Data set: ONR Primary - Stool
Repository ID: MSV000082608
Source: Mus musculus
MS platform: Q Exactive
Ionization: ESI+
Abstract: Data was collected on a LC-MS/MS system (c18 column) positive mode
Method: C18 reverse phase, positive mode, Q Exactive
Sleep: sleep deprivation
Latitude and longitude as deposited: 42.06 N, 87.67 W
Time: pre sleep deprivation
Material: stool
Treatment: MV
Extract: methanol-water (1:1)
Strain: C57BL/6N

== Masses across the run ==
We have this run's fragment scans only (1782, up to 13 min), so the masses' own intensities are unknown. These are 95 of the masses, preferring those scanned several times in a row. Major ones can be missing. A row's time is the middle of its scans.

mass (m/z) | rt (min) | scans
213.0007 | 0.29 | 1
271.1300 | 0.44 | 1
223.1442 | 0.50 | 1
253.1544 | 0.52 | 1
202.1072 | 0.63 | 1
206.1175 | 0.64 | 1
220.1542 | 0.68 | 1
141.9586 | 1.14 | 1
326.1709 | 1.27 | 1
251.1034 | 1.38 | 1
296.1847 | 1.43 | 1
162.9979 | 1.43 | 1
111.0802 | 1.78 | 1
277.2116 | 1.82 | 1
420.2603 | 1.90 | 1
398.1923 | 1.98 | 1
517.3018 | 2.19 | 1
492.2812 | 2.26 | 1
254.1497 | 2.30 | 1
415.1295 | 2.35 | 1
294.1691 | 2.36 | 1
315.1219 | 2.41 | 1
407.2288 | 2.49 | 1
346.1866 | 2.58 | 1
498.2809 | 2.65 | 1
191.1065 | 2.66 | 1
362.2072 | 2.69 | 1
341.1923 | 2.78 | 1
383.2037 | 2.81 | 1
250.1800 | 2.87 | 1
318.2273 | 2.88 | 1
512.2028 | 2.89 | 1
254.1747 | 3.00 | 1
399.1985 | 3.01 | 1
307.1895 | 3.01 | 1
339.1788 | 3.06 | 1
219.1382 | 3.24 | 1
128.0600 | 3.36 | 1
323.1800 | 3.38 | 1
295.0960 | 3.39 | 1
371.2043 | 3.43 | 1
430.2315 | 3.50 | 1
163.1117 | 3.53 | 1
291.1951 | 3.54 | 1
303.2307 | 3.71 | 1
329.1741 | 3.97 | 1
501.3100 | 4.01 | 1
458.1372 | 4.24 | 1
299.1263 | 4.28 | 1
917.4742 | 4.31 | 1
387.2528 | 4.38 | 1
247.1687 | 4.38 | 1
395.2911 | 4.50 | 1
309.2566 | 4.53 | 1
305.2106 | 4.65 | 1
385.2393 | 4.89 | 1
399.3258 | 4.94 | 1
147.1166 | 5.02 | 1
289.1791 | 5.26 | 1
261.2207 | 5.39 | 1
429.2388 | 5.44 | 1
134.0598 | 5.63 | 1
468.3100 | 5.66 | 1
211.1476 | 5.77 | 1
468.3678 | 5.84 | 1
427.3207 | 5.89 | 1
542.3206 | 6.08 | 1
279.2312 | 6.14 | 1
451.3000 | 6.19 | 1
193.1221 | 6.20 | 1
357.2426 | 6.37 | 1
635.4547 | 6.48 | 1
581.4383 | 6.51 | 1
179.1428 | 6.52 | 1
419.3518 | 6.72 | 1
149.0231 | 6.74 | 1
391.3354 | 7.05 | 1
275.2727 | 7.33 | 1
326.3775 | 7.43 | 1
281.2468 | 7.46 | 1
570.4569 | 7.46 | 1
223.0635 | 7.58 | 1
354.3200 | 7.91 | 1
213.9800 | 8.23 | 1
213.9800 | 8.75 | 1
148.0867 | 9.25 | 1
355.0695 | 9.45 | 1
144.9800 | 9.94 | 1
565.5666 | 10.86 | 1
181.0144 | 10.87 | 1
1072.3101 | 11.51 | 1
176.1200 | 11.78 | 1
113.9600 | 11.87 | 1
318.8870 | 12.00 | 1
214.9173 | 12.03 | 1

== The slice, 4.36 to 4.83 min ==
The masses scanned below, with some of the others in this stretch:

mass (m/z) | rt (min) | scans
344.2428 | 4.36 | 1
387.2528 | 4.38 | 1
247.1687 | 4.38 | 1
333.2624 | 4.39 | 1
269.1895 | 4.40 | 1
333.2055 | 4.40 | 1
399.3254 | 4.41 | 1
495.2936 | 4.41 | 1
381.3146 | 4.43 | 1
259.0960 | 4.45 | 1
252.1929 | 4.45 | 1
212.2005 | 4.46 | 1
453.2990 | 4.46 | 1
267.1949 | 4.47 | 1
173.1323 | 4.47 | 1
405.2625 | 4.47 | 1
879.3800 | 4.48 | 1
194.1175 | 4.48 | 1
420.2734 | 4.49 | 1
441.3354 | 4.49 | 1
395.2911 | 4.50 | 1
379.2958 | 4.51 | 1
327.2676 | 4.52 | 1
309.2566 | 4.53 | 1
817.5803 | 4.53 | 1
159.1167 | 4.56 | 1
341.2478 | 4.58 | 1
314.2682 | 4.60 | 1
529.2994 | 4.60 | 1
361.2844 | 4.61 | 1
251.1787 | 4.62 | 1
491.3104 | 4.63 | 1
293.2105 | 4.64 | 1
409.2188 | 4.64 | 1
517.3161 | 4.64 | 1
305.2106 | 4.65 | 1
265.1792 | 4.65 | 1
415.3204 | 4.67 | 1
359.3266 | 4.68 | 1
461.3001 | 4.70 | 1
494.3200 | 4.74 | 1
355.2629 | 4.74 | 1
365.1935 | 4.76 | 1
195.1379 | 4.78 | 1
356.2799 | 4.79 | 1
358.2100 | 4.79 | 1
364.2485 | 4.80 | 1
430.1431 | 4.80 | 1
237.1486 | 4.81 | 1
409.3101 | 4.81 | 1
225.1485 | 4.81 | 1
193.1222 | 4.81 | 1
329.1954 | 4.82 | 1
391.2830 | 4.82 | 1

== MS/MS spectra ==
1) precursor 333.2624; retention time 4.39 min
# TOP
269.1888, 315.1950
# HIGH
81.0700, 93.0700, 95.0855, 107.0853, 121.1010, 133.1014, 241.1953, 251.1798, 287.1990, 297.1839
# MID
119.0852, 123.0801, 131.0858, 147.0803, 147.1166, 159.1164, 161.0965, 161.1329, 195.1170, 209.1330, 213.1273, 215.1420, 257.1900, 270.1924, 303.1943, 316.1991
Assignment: Small ions: 161.1329 C12H17+, 159.1164 C12H15+, 147.1166 C11H15+, 133.1014 C10H13+, 131.0858 C10H11+, 121.1010 C9H13+, 119.0852 C9H11+, 107.0853 C8H11+, 95.0855 C7H11+, 93.0700 C7H9+, 81.0700 C6H9+.

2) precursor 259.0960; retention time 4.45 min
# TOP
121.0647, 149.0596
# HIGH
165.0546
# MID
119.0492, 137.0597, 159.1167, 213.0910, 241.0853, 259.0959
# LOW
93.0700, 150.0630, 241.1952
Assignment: [M+H]+ of C15H14O4: O-Desmethylangolensin, CC(C(=O)c1ccc(O)cc1O)c1ccc(O)cc1. (p = 0.96). Class: Stilbenes.
Assigned peaks:
  259.0959 C15H15O4+ precursor
  241.0853 C15H13O3+ (H2O lost)
  213.0910 C14H13O2+ (CH2O2 lost)
  165.0546 C9H9O3+ (piece *C(C)C(=O)c1ccc(O)cc1O)
  159.1167 C12H15+ (C3O4 lost)
  149.0596 C9H9O2+ (piece *C(=O)C(C)c1ccc(O)cc1)
  137.0597 C8H9O2+
  121.0647 C8H9O+ (piece *C(C)c1ccc(O)cc1)
  119.0492 C8H7O+
Candidates for C15H14O4 [M+H]+, with the chance of each:
  O-Desmethylangolensin, CC(C(=O)c1ccc(O)cc1O)c1ccc(O)cc1: 0.96
  not listed: 0.04

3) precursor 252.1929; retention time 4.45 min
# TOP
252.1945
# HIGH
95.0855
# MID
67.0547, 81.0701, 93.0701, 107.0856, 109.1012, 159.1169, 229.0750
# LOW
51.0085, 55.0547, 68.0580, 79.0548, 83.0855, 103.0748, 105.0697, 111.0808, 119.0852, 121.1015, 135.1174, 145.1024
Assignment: Ion formula C13H27NNaO2+; adduct and structure open. Another ion of the same compound would help confirm this. (p = 0.98).
Assigned peaks:
  252.1945 C13H27NNaO2+ precursor
  135.1174 C10H15+
  121.1015 C9H13+
  119.0852 C9H11+
  111.0808 C7H11O+
  109.1012 C8H13+
  107.0856 C8H11+
  105.0697 C8H9+
  103.0748 C5H11O2+
  95.0855 C7H11+
  93.0701 C7H9+
  83.0855 C6H11+
  81.0701 C6H9+
  79.0548 C6H7+
  67.0547 C5H7+
  55.0547 C4H7+

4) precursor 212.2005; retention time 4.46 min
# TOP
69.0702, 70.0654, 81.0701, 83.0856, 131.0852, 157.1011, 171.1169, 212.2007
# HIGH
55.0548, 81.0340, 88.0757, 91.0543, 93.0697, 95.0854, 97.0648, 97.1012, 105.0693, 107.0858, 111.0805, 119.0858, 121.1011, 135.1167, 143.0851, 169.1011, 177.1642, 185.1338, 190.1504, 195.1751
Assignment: Ion formula C13H26NO+; adduct and structure open. (p = 0.97).
Assigned peaks:
  212.2007 C13H26NO+ precursor
  195.1751 C13H23O+ (NH3 lost)
  177.1642 C13H21+ (H2O + NH3 lost)
  135.1167 C10H15+
  111.0805 C7H11O+
  107.0858 C8H11+
  105.0693 C8H9+
  97.1012 C7H13+
  97.0648 C6H9O+
  95.0854 C7H11+
  93.0697 C7H9+
  91.0543 C7H7+
  83.0856 C6H11+
  81.0701 C6H9+
  81.0340 C5H5O+
  69.0702 C5H9+
  55.0548 C4H7+

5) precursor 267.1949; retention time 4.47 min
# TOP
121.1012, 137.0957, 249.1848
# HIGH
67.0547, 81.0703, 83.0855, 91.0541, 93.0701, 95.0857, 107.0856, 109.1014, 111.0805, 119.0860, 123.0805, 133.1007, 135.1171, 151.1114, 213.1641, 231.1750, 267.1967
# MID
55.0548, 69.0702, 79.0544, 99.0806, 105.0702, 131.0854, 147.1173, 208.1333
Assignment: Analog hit: FA 18:2;O3 | [M+H-2H2O]+ | delta -26.0157 | -C2H2. Ion formula C16H27O3+. The scaffold is a hypothesis.
Assigned peaks:
  267.1967 C16H27O3+ precursor
  249.1848 C16H25O2+ (H2O lost)
  231.1750 C16H23O+ (2 H2O lost)
  213.1641 C16H21+ (3 H2O lost)
  151.1114 C10H15O+
  147.1173 C11H15+
  137.0957 C9H13O+
  135.1171 C10H15+
  133.1007 C10H13+
  131.0854 C10H11+
  123.0805 C8H11O+
  121.1012 C9H13+
  119.0860 C9H11+
  111.0805 C7H11O+
  109.1014 C8H13+
  107.0856 C8H11+
  105.0702 C8H9+
  99.0806 C6H11O+
  95.0857 C7H11+
  93.0701 C7H9+
  91.0541 C7H7+
  83.0855 C6H11+
  81.0703 C6H9+
  79.0544 C6H7+
  69.0702 C5H9+
  67.0547 C5H7+
  55.0548 C4H7+

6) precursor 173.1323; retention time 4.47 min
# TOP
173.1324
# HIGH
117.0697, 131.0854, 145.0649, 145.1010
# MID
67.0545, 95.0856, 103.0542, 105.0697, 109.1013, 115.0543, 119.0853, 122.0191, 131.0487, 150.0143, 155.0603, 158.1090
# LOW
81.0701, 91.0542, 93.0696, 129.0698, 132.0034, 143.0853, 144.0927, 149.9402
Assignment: Ion formula C13H17+; adduct and structure open. (p = 0.99).
Assigned peaks:
  173.1324 C13H17+ precursor
  158.1090 C12H14+•
  145.1010 C11H13+ (C2H4 lost)
  131.0854 C10H11+ (C3H6 lost)
  129.0698 C10H9+ (C3H8 lost)
  119.0853 C9H11+ (C4H6 lost)
  117.0697 C9H9+ (C4H8 lost)
  115.0543 C9H7+ (C4H10 lost)
  109.1013 C8H13+ (C5H4 lost)
  105.0697 C8H9+ (C5H8 lost)
  103.0542 C8H7+ (C5H10 lost)
  95.0856 C7H11+ (C6H6 lost)
  91.0542 C7H7+ (C6H10 lost)
  67.0545 C5H7+

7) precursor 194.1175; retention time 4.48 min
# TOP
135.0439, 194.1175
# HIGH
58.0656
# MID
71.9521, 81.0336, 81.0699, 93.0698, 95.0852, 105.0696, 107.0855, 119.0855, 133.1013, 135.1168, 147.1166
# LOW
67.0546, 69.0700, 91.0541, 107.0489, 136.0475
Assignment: Ion formula C11H16NO2+; adduct and structure open. (p = 1.00).
Assigned peaks:
  194.1175 C11H16NO2+ precursor
  135.1168 C10H15+ (CHNO2 lost)
  135.0439 C8H7O2+ (C3H9N lost)
  133.1013 C10H13+ (CH3NO2 lost)
  119.0855 C9H11+ (C2H5NO2 lost)
  107.0855 C8H11+ (C3H5NO2 lost)
  107.0489 C7H7O+ (C4H9NO lost)
  105.0696 C8H9+ (C3H7NO2 lost)
  95.0852 C7H11+ (C4H5NO2 lost)
  93.0698 C7H9+
  81.0699 C6H9+
  81.0336 C5H5O+
  58.0656 C3H8N+

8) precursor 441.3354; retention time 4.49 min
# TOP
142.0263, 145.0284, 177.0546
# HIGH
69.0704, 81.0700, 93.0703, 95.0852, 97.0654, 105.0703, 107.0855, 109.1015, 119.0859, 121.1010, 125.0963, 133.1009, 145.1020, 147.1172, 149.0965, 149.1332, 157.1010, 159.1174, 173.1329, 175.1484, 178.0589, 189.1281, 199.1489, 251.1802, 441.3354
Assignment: Ion formula C29H45O3+; adduct and structure open. (p = 0.99).
Assigned peaks:
  441.3354 C29H45O3+ precursor
  251.1802 C19H23+
  199.1489 C15H19+
  189.1281 C13H17O+
  177.0546 C10H9O3+
  175.1484 C13H19+
  173.1329 C13H17+
  159.1174 C12H15+
  157.1010 C12H13+
  149.1332 C11H17+
  149.0965 C10H13O+
  147.1172 C11H15+
  145.1020 C11H13+
  145.0284 C9H5O2+
  133.1009 C10H13+
  125.0963 C8H13O+
  121.1010 C9H13+
  119.0859 C9H11+
  109.1015 C8H13+
  107.0855 C8H11+
  105.0703 C8H9+
  97.0654 C6H9O+
  95.0852 C7H11+
  93.0703 C7H9+
  81.0700 C6H9+
  69.0704 C5H9+

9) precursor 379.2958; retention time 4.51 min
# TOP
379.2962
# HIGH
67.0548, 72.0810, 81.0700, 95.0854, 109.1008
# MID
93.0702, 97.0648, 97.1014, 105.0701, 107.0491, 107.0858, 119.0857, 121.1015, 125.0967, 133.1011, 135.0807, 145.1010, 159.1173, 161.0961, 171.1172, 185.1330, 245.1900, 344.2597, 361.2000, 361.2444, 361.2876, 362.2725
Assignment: Ion formula C22H39N2O3+; adduct and structure open. (p = 0.99).
Assigned peaks:
  379.2962 C22H39N2O3+ precursor
  344.2597 C22H34NO2+ (H2O + NH3 lost)
  245.1900 C17H25O+
  185.1330 C14H17+
  171.1172 C13H15+
  161.0961 C11H13O+
  159.1173 C12H15+
  145.1010 C11H13+
  135.0807 C9H11O+
  133.1011 C10H13+
  125.0967 C8H13O+
  121.1015 C9H13+
  119.0857 C9H11+
  109.1008 C8H13+
  107.0858 C8H11+
  107.0491 C7H7O+
  105.0701 C8H9+
  97.1014 C7H13+
  97.0648 C6H9O+
  95.0854 C7H11+
  93.0702 C7H9+
  81.0700 C6H9+
  72.0810 C4H10N+
  67.0548 C5H7+

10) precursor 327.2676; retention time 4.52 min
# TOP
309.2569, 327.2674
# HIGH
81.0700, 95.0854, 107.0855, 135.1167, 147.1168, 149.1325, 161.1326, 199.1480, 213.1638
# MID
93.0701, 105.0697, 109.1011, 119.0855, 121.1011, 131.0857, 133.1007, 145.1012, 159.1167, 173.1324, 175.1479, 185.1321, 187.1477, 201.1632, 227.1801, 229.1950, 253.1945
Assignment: Level 3: related to the [M+H-2H2O]+ ion of Lithocholic acid, CC(CCC(=O)O)C1CCC2C3CCC4CC(O)CCC4(C)C3CCC12C, with -CH2 (-14.0157 Da). That gives C23H35O+. The scaffold is a hypothesis.
Assigned peaks:
  327.2674 C23H35O+ precursor
  309.2569 C23H33+ (H2O lost)
  253.1945 C19H25+ (C4H10O lost)
  229.1950 C17H25+ (C6H10O lost)
  227.1801 C17H23+
  213.1638 C16H21+
  201.1632 C15H21+
  199.1480 C15H19+
  187.1477 C14H19+
  185.1321 C14H17+
  175.1479 C13H19+
  173.1324 C13H17+
  161.1326 C12H17+
  159.1167 C12H15+
  149.1325 C11H17+
  147.1168 C11H15+
  145.1012 C11H13+
  135.1167 C10H15+
  133.1007 C10H13+
  131.0857 C10H11+
  121.1011 C9H13+
  119.0855 C9H11+
  109.1011 C8H13+
  107.0855 C8H11+
  105.0697 C8H9+
  95.0854 C7H11+
  93.0701 C7H9+
  81.0700 C6H9+

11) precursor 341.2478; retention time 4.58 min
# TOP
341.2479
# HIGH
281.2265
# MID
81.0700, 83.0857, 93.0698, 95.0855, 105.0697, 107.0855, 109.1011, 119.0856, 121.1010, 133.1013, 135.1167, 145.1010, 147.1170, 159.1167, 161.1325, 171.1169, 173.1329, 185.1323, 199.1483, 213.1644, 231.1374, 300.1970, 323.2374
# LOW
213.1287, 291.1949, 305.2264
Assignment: Ion formula C23H33O2+; adduct and structure open. (p = 0.99). Class: Steroids and steroid derivatives.
Assigned peaks:
  341.2479 C23H33O2+ precursor
  323.2374 C23H31O+ (H2O lost)
  305.2264 C23H29+ (2 H2O lost)
  281.2265 C21H29+ (C2H4O2 lost)
  231.1374 C15H19O2+
  213.1644 C16H21+
  199.1483 C15H19+
  185.1323 C14H17+
  173.1329 C13H17+
  171.1169 C13H15+
  161.1325 C12H17+
  159.1167 C12H15+
  147.1170 C11H15+
  145.1010 C11H13+
  135.1167 C10H15+
  133.1013 C10H13+
  121.1010 C9H13+
  119.0856 C9H11+
  109.1011 C8H13+
  107.0855 C8H11+
  105.0697 C8H9+
  95.0855 C7H11+
  93.0698 C7H9+
  83.0857 C6H11+
  81.0700 C6H9+

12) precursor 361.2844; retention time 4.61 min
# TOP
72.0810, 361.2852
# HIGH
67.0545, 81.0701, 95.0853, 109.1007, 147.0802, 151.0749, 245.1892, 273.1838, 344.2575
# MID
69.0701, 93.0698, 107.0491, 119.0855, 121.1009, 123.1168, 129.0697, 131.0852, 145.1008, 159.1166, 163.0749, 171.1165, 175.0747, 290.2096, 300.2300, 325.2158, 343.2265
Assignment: Tentative composition C22H37N2O2+. (p = 0.52).
Assigned peaks:
  361.2852 C22H37N2O2+ precursor
  344.2575 C22H34NO2+ (NH3 lost)
  273.1838 C18H25O2+ (C4H12N2 lost)
  245.1892 C17H25O+
  175.0747 C11H11O2+
  171.1165 C13H15+
  163.0749 C10H11O2+
  159.1166 C12H15+
  151.0749 C9H11O2+
  147.0802 C10H11O+
  145.1008 C11H13+
  131.0852 C10H11+
  129.0697 C10H9+
  123.1168 C9H15+
  121.1009 C9H13+
  119.0855 C9H11+
  109.1007 C8H13+
  107.0491 C7H7O+
  95.0853 C7H11+
  93.0698 C7H9+
  81.0701 C6H9+
  72.0810 C4H10N+
  69.0701 C5H9+
  67.0545 C5H7+

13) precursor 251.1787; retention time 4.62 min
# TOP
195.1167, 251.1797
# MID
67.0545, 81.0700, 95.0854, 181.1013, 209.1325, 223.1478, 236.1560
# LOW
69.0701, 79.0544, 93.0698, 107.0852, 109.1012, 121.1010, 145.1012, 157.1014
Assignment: Ion formula C19H23+; adduct and structure open. (p = 0.99).
Assigned peaks:
  251.1797 C19H23+ precursor
  236.1560 C18H20+•
  223.1478 C17H19+ (C2H4 lost)
  209.1325 C16H17+ (C3H6 lost)
  195.1167 C15H15+ (C4H8 lost)
  181.1013 C14H13+ (C5H10 lost)
  95.0854 C7H11+
  81.0700 C6H9+
  67.0545 C5H7+

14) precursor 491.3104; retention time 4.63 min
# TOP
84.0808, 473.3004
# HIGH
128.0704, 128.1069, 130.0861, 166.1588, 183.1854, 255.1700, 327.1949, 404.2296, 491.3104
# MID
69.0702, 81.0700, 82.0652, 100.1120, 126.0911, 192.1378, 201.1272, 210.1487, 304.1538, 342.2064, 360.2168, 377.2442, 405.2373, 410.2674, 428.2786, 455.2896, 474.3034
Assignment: Tentative composition C27H43N2O6+. (p = 0.77).
Assigned peaks:
  491.3104 C27H43N2O6+ precursor
  473.3004 C27H41N2O5+ (H2O lost)
  455.2896 C27H39N2O4+ (2 H2O lost)
  428.2786 C26H38NO4+ (CH5NO2 lost)
  410.2674 C26H36NO3+
  405.2373 C22H33N2O5+ (C5H10O lost)
  404.2296 C22H32N2O5+•
  377.2442 C21H33N2O4+
  360.2168 C21H30NO4+
  342.2064 C21H28NO3+
  327.1949 C21H27O3+
  304.1538 C17H22NO4+
  255.1700 C13H23N2O3+
  210.1487 C12H20NO2+
  201.1272 C14H17O+
  192.1378 C12H18NO+
  183.1854 C11H23N2+
  166.1588 C11H20N+
  130.0861 C6H12NO2+
  128.1069 C7H14NO+
  128.0704 C6H10NO2+
  126.0911 C7H12NO+
  100.1120 C6H14N+
  84.0808 C5H10N+
  82.0652 C5H8N+
  81.0700 C6H9+
  69.0702 C5H9+

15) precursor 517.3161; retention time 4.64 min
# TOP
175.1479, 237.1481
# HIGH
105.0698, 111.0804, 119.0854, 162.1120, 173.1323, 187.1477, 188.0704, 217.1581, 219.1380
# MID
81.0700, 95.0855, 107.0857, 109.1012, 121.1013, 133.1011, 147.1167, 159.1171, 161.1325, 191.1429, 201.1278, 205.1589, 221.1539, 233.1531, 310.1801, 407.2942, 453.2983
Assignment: C30H45O7+; most likely C30H44O7 as [M+H]+. No structure assigned. (p = 0.92).
Assigned peaks:
  453.2983 C29H41O4+ (CH2O2 + H2O lost)
  407.2942 C28H39O2+
  237.1481 C14H21O3+
  233.1531 C15H21O2+
  221.1539 C14H21O2+
  219.1380 C14H19O2+
  217.1581 C15H21O+
  205.1589 C14H21O+
  201.1278 C14H17O+
  191.1429 C13H19O+
  187.1477 C14H19+
  175.1479 C13H19+
  173.1323 C13H17+
  161.1325 C12H17+
  159.1171 C12H15+
  147.1167 C11H15+
  133.1011 C10H13+
  121.1013 C9H13+
  119.0854 C9H11+
  111.0804 C7H11O+
  109.1012 C8H13+
  107.0857 C8H11+
  105.0698 C8H9+
  95.0855 C7H11+
  81.0700 C6H9+

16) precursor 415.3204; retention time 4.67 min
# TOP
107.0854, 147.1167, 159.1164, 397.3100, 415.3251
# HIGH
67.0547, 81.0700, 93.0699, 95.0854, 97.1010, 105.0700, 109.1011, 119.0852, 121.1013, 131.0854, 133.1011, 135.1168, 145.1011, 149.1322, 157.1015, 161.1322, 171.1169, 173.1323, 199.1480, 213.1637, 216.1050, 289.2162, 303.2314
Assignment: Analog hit: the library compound | CCOC(=O)CCC(C)C1CCC2C3CCC4CC(O)CCC4(C)C3CC(O)C12C | [M+H-H2O]+ | delta +12.0000 | +C. That gives C27H43O3+. Treat the relationship as a lead only.
Assigned peaks:
  415.3251 C27H43O3+ precursor
  397.3100 C27H41O2+ (H2O lost)
  213.1637 C16H21+
  199.1480 C15H19+
  173.1323 C13H17+
  171.1169 C13H15+
  161.1322 C12H17+
  159.1164 C12H15+
  157.1015 C12H13+
  149.1322 C11H17+
  147.1167 C11H15+
  145.1011 C11H13+
  135.1168 C10H15+
  133.1011 C10H13+
  131.0854 C10H11+
  121.1013 C9H13+
  119.0852 C9H11+
  109.1011 C8H13+
  107.0854 C8H11+
  105.0700 C8H9+
  95.0854 C7H11+
  93.0699 C7H9+
  81.0700 C6H9+
  67.0547 C5H7+

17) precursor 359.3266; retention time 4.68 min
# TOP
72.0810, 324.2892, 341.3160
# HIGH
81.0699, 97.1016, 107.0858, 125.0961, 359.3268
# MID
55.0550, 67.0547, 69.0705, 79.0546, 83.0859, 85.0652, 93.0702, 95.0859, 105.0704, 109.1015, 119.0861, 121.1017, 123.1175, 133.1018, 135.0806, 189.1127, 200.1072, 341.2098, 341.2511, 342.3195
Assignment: C20H43N2O3+; most likely C20H42N2O3 as [M+H]+. No structure assigned. (p = 0.88).
Assigned peaks:
  359.3268 C20H43N2O3+ precursor
  341.3160 C20H41N2O2+ (H2O lost)
  324.2892 C20H38NO2+ (H2O + NH3 lost)
  135.0806 C9H11O+
  133.1018 C10H13+
  125.0961 C8H13O+
  123.1175 C9H15+
  121.1017 C9H13+
  119.0861 C9H11+
  109.1015 C8H13+
  107.0858 C8H11+
  105.0704 C8H9+
  97.1016 C7H13+
  95.0859 C7H11+
  93.0702 C7H9+
  85.0652 C5H9O+
  83.0859 C6H11+
  81.0699 C6H9+
  79.0546 C6H7+
  72.0810 C4H10N+
  69.0705 C5H9+
  67.0547 C5H7+
  55.0550 C4H7+
Candidates for C20H42N2O3 [M+H]+, with the chance of each:
  NCCCCNC(=O)CCCCCCCCC(O)CCCCCCO (in silico): 0.07
  NCCCCNC(=O)CCCCCCCC(O)CCCCCCCO (in silico): 0.04
  not listed: 0.89

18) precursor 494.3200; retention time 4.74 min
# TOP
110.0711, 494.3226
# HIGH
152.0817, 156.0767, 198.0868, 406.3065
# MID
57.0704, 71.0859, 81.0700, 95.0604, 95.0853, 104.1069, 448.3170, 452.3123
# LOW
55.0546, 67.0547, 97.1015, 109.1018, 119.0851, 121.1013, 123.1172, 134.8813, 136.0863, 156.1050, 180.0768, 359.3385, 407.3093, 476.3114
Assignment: C26H44N3O6+; most likely C26H43N3O6 as [M+H]+. No structure assigned. (p = 0.92). Class: Carboxylic acids and derivatives.
Assigned peaks:
  494.3226 C26H44N3O6+ precursor
  476.3114 C26H42N3O5+ (H2O lost)
  452.3123 C24H42N3O5+ (C2H2O lost)
  448.3170 C25H42N3O4+ (CH2O2 lost)
  406.3065 C23H40N3O3+ (C3H4O3 lost)
  198.0868 C8H12N3O3+
  180.0768 C8H10N3O2+
  156.0767 C6H10N3O2+
  152.0817 C7H10N3O+
  136.0863 C7H10N3+
  123.1172 C9H15+
  121.1013 C9H13+
  119.0851 C9H11+
  110.0711 C5H8N3+
  109.1018 C8H13+
  104.1069 C5H14NO+
  97.1015 C7H13+
  95.0853 C7H11+
  95.0604 C5H7N2+
  81.0700 C6H9+
  71.0859 C5H11+
  67.0547 C5H7+
  57.0704 C4H9+
  55.0546 C4H7+
Candidates for C26H43N3O6 [M+H]+, with the chance of each:
  CC(=O)N(C(=O)CCCCCCCCCCCCCCCCC(=O)O)C(Cc1cnc[nH]1)C(=O)O (in silico): 0.17
  not listed: 0.83

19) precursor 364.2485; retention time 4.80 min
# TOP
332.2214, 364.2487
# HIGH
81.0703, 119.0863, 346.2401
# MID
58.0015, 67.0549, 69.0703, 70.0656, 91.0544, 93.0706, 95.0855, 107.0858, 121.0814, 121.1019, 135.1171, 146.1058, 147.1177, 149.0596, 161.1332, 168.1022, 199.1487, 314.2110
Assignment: Ion formula C21H34NO4+; adduct and structure open. (p = 0.98).
Assigned peaks:
  364.2487 C21H34NO4+ precursor
  332.2214 C20H30NO3+ (CH4O lost)
  314.2110 C20H28NO2+
  199.1487 C15H19+
  168.1022 C9H14NO2+
  161.1332 C12H17+
  149.0596 C9H9O2+
  147.1177 C11H15+
  135.1171 C10H15+
  121.1019 C9H13+
  119.0863 C9H11+
  107.0858 C8H11+
  95.0855 C7H11+
  93.0706 C7H9+
  91.0544 C7H7+
  81.0703 C6H9+
  70.0656 C4H8N+
  69.0703 C5H9+
  67.0549 C5H7+

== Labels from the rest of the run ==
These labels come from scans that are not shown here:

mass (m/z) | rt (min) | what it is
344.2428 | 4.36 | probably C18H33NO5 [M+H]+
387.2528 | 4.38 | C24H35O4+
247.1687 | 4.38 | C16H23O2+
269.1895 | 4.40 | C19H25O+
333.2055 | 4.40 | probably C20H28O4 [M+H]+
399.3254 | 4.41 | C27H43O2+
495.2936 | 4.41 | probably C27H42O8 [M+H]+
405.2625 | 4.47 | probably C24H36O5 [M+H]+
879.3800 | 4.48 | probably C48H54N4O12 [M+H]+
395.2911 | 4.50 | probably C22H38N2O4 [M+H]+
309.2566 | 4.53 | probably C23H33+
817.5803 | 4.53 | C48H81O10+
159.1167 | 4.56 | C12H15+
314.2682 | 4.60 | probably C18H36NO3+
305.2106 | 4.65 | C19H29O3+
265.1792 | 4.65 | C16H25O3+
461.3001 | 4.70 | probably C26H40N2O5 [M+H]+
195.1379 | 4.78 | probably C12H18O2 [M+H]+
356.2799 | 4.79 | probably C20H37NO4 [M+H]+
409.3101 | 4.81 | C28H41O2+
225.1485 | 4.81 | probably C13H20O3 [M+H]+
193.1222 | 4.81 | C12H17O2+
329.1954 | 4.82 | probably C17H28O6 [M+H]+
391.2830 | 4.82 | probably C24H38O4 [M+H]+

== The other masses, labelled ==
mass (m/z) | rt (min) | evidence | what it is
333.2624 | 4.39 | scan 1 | unknown
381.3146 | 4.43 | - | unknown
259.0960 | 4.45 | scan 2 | O-Desmethylangolensin, C15H14O4 [M+H]+
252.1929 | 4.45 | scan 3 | probably C13H27NNaO2+
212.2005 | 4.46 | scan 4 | C13H26NO+
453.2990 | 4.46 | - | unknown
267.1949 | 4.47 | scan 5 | C16H27O3+
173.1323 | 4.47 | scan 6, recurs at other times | C13H17+ (perhaps background, or a peak's tail)
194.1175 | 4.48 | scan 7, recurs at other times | C11H16NO2+ (perhaps background, or a peak's tail)
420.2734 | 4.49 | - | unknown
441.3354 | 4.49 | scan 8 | C29H45O3+
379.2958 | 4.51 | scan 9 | C22H39N2O3+
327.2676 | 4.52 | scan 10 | C23H35O+
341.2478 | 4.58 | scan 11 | C23H33O2+
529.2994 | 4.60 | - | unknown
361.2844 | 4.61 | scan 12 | tentatively C22H37N2O2+
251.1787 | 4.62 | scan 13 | C19H23+
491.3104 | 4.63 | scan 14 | tentatively C27H43N2O6+
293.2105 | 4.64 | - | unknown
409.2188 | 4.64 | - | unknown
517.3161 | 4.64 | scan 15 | probably C30H44O7 [M+H]+
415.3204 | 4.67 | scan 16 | C27H43O3+
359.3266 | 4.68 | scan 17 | probably C20H42N2O3 [M+H]+
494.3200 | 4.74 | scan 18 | probably C26H43N3O6 [M+H]+
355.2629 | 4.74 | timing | probably [M+H-2H2O]+ of the molecule that gives 391.2830 (C24H38O4)
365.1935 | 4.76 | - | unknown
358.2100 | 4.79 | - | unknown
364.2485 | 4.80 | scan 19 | C21H34NO4+
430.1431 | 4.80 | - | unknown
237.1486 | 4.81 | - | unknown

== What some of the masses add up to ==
- At 4.82 min, 2 masses probably come from one molecule, C24H38O4: 391.2830 [M+H]+ and 355.2629 [M+H-2H2O]+.